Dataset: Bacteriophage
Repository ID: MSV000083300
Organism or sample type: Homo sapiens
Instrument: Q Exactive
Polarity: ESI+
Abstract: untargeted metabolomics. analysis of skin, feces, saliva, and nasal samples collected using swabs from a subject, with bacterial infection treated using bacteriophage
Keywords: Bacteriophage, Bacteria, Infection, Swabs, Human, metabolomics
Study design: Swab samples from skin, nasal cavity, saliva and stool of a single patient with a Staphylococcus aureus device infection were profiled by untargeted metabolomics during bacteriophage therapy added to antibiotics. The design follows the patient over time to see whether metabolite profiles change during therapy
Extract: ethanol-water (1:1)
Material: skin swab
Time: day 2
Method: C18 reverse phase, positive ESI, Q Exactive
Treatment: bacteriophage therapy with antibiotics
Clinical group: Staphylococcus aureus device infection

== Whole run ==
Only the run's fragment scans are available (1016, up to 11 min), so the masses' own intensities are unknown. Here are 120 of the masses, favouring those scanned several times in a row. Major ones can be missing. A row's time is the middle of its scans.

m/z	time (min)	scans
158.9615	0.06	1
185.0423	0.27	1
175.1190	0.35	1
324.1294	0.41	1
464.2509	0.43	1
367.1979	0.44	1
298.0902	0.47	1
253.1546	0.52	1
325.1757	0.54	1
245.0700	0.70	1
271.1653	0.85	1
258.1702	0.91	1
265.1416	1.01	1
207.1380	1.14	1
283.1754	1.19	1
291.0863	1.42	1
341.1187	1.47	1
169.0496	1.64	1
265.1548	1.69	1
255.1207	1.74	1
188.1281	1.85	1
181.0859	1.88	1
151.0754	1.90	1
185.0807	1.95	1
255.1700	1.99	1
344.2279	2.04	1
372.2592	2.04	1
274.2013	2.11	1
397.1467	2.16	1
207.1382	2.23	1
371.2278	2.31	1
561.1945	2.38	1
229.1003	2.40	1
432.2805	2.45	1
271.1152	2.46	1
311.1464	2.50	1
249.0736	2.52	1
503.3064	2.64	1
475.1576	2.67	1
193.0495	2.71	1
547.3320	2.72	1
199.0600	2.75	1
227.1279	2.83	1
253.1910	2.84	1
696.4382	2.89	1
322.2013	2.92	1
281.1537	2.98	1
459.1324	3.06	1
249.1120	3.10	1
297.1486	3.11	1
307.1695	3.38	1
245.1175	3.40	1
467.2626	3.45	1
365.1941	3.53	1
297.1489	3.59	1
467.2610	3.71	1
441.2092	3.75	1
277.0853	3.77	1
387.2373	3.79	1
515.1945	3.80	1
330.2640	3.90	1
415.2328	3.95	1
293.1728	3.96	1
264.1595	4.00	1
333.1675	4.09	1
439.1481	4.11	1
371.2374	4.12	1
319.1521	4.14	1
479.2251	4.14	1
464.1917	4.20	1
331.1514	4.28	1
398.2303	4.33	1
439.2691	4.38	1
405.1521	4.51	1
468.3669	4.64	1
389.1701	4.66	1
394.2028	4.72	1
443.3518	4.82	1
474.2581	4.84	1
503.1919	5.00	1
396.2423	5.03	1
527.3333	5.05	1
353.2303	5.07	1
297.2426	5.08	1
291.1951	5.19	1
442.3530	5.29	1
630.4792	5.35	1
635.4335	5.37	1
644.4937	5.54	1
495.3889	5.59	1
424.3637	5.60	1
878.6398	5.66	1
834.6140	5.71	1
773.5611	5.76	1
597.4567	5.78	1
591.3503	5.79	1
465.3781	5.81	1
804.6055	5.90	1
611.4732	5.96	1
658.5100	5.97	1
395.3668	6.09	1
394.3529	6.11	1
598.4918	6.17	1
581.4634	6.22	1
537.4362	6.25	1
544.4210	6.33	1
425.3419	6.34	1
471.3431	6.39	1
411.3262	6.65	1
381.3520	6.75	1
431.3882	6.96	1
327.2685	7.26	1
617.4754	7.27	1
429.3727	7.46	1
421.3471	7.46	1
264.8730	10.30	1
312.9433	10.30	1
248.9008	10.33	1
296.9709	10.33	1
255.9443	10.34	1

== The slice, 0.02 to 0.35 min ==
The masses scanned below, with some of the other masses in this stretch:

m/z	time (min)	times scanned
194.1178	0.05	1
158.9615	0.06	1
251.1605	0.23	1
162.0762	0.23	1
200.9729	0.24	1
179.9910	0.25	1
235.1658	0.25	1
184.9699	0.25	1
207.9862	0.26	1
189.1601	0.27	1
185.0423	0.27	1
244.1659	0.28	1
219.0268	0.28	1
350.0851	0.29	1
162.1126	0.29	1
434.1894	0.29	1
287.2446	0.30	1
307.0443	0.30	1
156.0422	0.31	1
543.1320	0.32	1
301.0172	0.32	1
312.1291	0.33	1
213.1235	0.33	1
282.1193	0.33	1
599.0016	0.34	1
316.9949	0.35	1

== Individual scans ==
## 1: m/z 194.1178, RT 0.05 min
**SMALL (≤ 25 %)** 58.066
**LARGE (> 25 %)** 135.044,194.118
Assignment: C11H16NO2+; most likely C11H16NO2 as [M]+. No structure assigned.
Assigned peaks:
m/z 58.066 C3H8N+
m/z 135.044 C8H7O2+ (loss of C3H9N)
m/z 194.118 precursor
Chance of each structure for C11H16NO2 [M]+:
(4-carboxyphenyl)methyl-trimethylazanium, C[N+](C)(C)Cc1ccc(C(=O)O)cc1: 52%
(3-carboxyphenyl)methyl-trimethylazanium, C[N+](C)(C)Cc1cccc(C(=O)O)c1: 6%
none of these: 42%

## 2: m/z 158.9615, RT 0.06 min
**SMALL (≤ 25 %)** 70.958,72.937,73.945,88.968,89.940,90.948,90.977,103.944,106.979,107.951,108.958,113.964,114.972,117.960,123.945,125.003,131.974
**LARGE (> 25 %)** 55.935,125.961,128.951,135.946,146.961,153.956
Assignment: Likely salt cluster ion.

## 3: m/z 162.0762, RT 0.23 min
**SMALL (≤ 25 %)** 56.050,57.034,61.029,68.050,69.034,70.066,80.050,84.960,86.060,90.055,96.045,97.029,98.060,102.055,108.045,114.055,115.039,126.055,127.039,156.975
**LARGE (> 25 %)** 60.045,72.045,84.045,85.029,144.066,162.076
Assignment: Composition C6H12NO4+; not identified further. Likely class: Organooxygen compounds.
Assigned peaks:
m/z 56.050 C3H6N+
m/z 60.045 C2H6NO+
m/z 68.050 C4H6N+ (loss of C2H6O4)
m/z 69.034 C4H5O+ (loss of C2H7NO3)
m/z 70.066 C4H8N+ (loss of C2H4O4)
m/z 72.045 C3H6NO+ (loss of C3H6O3)
m/z 84.045 C4H6NO+ (loss of C2H6O3)
m/z 85.029 C4H5O2+ (loss of C2H7NO2)
m/z 86.060 C4H8NO+ (loss of C2H4O3)
m/z 96.045 C5H6NO+
m/z 97.029 C5H5O2+
m/z 98.060 C5H8NO+ (loss of CH2O2 + H2O)
m/z 102.055 C4H8NO2+ (loss of C2H4O2)
m/z 114.055 C5H8NO2+ (loss of CH4O2)
m/z 115.039 C5H7O3+ (loss of CH5NO)
m/z 126.055 C6H8NO2+ (loss of 2 H2O)
m/z 127.039 C6H7O3+ (loss of H2O + NH3)
m/z 144.066 C6H10NO3+ (loss of H2O)
m/z 162.076 precursor

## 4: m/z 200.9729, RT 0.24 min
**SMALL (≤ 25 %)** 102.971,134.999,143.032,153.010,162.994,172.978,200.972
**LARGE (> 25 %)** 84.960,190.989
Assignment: Reads as calcium adduct ion (CaC8H3NO3+).

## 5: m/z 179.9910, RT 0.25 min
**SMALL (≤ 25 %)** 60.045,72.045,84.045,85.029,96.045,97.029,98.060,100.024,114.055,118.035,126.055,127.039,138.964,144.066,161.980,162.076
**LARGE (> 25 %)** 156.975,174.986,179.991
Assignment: Likely inorganic or metal-containing ion. This scan alone may not settle the call.

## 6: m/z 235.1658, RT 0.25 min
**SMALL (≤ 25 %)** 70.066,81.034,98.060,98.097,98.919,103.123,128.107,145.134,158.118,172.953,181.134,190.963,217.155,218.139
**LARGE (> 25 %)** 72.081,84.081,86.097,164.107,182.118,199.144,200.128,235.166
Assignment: Composition C10H23N2O4+; not identified further.
Assigned peaks:
m/z 70.066 C4H8N+
m/z 72.081 C4H10N+
m/z 81.034 C5H5O+
m/z 84.081 C5H10N+
m/z 86.097 C5H12N+
m/z 98.097 C6H12N+
m/z 103.123 C5H15N2+
m/z 128.107 C7H14NO+
m/z 158.118 C8H16NO2+ (loss of C2H7NO2)
m/z 164.107 C10H14NO+
m/z 181.134 C10H17N2O+ (loss of 3 H2O)
m/z 182.118 C10H16NO2+ (loss of 2 H2O + NH3)
m/z 199.144 C10H19N2O2+ (loss of 2 H2O)
m/z 200.128 C10H18NO3+ (loss of H2O + NH3)
m/z 217.155 C10H21N2O3+ (loss of H2O)
m/z 218.139 C10H20NO4+ (loss of NH3)
m/z 235.166 precursor

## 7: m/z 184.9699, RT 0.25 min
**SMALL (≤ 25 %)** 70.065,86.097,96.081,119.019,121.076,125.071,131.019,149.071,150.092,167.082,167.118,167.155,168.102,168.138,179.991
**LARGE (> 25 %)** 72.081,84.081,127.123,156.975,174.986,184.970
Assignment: Likely inorganic or metal-containing ion. This scan alone may not settle the call.

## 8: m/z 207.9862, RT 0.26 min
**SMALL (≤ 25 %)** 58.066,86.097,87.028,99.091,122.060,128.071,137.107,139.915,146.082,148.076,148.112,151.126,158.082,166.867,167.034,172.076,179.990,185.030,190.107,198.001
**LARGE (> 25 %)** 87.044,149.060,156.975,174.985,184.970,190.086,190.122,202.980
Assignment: Likely inorganic or metal-containing ion.

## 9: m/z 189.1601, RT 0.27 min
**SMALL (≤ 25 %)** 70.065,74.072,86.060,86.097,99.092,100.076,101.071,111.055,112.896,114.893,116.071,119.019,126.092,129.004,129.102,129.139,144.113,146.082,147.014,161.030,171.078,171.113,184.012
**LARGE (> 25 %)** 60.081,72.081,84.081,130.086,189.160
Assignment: Composition C9H21N2O2+; not identified further. Likely class: Carboxylic acids and derivatives.
Assigned peaks:
m/z 60.081 C3H10N+
m/z 70.065 C4H8N+
m/z 72.081 C4H10N+
m/z 84.081 C5H10N+
m/z 86.097 C5H12N+
m/z 99.092 C5H11N2+ (loss of C4H10O2)
m/z 100.076 C5H10NO+ (loss of C4H11NO)
m/z 101.071 C4H9N2O+ (loss of C5H12O)
m/z 116.071 C5H10NO2+ (loss of C4H11N)
m/z 126.092 C7H12NO+
m/z 129.102 C6H13N2O+ (loss of C3H8O)
m/z 129.139 C7H17N2+ (loss of C2H4O2)
m/z 130.086 C6H12NO2+ (loss of C3H9N)
m/z 189.160 precursor

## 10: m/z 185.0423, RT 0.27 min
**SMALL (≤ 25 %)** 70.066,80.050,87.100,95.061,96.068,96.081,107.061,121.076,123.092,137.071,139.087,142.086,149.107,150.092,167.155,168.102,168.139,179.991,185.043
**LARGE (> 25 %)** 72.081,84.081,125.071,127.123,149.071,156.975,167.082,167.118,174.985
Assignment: Unknown.

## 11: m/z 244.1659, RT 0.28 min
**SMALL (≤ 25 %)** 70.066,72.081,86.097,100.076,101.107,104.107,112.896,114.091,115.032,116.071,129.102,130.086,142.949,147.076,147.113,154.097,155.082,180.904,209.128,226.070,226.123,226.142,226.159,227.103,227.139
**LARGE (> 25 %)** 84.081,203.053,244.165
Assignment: Likely Lysylproline, NCCCCC(N)C(=O)N1CCCC1C(=O)O or a close isomer (C11H21N3O3, [M+H]+).
Assigned peaks:
m/z 70.066 C4H8N+
m/z 72.081 C4H10N+
m/z 84.081 C5H10N+
m/z 86.097 C5H12N+
m/z 100.076 C5H10NO+
m/z 101.107 C5H13N2+
m/z 104.107 C5H14NO+
m/z 114.091 C6H12NO+
m/z 116.071 C5H10NO2+
m/z 129.102 C6H13N2O+
m/z 130.086 C6H12NO2+
m/z 147.076 C5H11N2O3+ (loss of C6H11N)
m/z 147.113 C6H15N2O2+ (loss of C5H7NO)
m/z 209.128 C11H17N2O2+ (loss of H2O + NH3)
m/z 227.139 C11H19N2O3+ (loss of NH3)
m/z 244.165 precursor

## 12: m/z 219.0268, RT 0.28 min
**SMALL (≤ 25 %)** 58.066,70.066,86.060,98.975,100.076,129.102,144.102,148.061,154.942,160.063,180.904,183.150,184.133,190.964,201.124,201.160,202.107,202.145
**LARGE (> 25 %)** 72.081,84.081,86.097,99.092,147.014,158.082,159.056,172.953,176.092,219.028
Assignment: Low-mass fragments fit 86.060 C4H8NO+, 70.066 C4H8N+, 58.066 C3H8N+.

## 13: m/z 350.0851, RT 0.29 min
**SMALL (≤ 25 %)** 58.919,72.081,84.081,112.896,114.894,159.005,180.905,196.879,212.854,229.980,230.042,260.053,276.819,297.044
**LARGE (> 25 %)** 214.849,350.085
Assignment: Tentative composition C11H21KNO9+. This ion alone may not settle the call.

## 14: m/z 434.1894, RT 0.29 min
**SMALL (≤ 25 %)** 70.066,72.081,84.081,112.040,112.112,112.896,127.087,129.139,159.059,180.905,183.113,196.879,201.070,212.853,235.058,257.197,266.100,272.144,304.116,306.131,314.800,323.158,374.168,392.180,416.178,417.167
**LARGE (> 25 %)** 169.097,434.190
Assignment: C17H32N5O4S2+; most likely C17H31N5O4S2 as [M+H]+. No structure assigned.
Assigned peaks:
m/z 70.066 C4H8N+
m/z 72.081 C4H10N+
m/z 84.081 C5H10N+
m/z 112.040 C5H6NO2+
m/z 112.112 C7H14N+
m/z 127.087 C6H11N2O+
m/z 129.139 C7H17N2+
m/z 159.059 C6H11N2OS+
m/z 169.097 C8H13N2O2+
m/z 183.113 C9H15N2O2+
m/z 257.197 C12H25N4O2+
m/z 266.100 C9H20N3O2S2+
m/z 304.116 C12H22N3O2S2+
m/z 306.131 C12H24N3O2S2+
m/z 323.158 C12H27N4O2S2+
m/z 374.168 C15H28N5O2S2+ (loss of C2H4O2)
m/z 416.178 C17H30N5O3S2+ (loss of H2O)
m/z 434.190 precursor

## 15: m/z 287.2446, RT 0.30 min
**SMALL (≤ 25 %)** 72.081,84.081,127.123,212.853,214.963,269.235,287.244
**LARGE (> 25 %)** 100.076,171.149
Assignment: Likely N1,N12-Diacetylspermine, CC(=O)NCCCNCCCCNCCCNC(C)=O (C14H30N4O2, [M+H]+). Likely class: Carboximidic acids and derivatives.
Assigned peaks:
m/z 72.081 C4H10N+
m/z 84.081 C5H10N+
m/z 100.076 C5H10NO+
m/z 127.123 C7H15N2+
m/z 171.149 C9H19N2O+
m/z 269.235 C14H29N4O+ (loss of H2O)
m/z 287.244 precursor
Chance of each structure for C14H30N4O2 [M+H]+:
N1,N12-Diacetylspermine, CC(=O)NCCCNCCCCNCCCNC(C)=O: 72%
none of these: 28%

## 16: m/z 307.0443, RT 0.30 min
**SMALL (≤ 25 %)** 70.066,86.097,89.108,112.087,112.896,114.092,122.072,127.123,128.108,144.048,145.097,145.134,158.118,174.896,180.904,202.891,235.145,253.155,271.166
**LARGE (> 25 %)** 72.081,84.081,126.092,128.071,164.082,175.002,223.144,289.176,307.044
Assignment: Mass differences fit C5H8O4 to 175.002. Low-mass fragments fit 128.071 C6H10NO2+, 122.072 C6H8N3+, 112.087 C5H10N3+, 89.108 C4H13N2+, 86.097 C5H12N+, 84.081 C5H10N+, 72.081 C4H10N+, 70.066 C4H8N+.

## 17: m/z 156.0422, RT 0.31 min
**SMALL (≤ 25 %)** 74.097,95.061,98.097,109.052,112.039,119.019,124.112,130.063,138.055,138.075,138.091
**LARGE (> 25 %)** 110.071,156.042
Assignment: Tentative composition C3H11NO4P+. The call may need more than this one scan.

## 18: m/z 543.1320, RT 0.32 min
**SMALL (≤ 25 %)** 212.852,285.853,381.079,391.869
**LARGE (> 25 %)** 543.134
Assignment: Tentative composition C21H28NaO15+. This scan alone may not settle the call.

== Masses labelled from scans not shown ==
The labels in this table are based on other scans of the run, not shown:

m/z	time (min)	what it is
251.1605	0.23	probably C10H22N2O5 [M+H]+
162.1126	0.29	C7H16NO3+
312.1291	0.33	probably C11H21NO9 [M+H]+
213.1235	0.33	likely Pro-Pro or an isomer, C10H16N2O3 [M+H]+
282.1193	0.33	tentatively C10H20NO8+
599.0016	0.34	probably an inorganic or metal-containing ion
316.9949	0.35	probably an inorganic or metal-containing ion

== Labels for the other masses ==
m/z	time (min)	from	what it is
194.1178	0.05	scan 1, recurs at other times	probably C11H16NO2 [M]+ (perhaps background, or a peak's tail)
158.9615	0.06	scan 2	probably a salt cluster ion
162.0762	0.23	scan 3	C6H12NO4+
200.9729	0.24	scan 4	probably a calcium adduct ion
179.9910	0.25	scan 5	probably an inorganic or metal-containing ion
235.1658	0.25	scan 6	C10H23N2O4+
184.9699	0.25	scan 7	probably an inorganic or metal-containing ion
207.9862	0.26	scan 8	probably an inorganic or metal-containing ion
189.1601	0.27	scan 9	C9H21N2O2+
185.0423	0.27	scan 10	unlabelled
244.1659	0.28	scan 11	likely Lysylproline or an isomer, C11H21N3O3 [M+H]+
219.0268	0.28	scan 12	unlabelled
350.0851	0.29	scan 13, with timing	probably [M+K]+ of the molecule that gives 312.1291 (C11H21NO9)
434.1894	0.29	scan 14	probably C17H31N5O4S2 [M+H]+
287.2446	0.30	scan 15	likely N1,N12-Diacetylspermine, C14H30N4O2 [M+H]+
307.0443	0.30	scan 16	unlabelled
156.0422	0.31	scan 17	tentatively C3H11NO4P+
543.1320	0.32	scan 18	tentatively C21H28NaO15+
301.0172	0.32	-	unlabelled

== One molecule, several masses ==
- At 0.33 min, 2 masses probably come from one molecule, C11H21NO9: 312.1291 [M+H]+ and 350.0851 [M+K]+.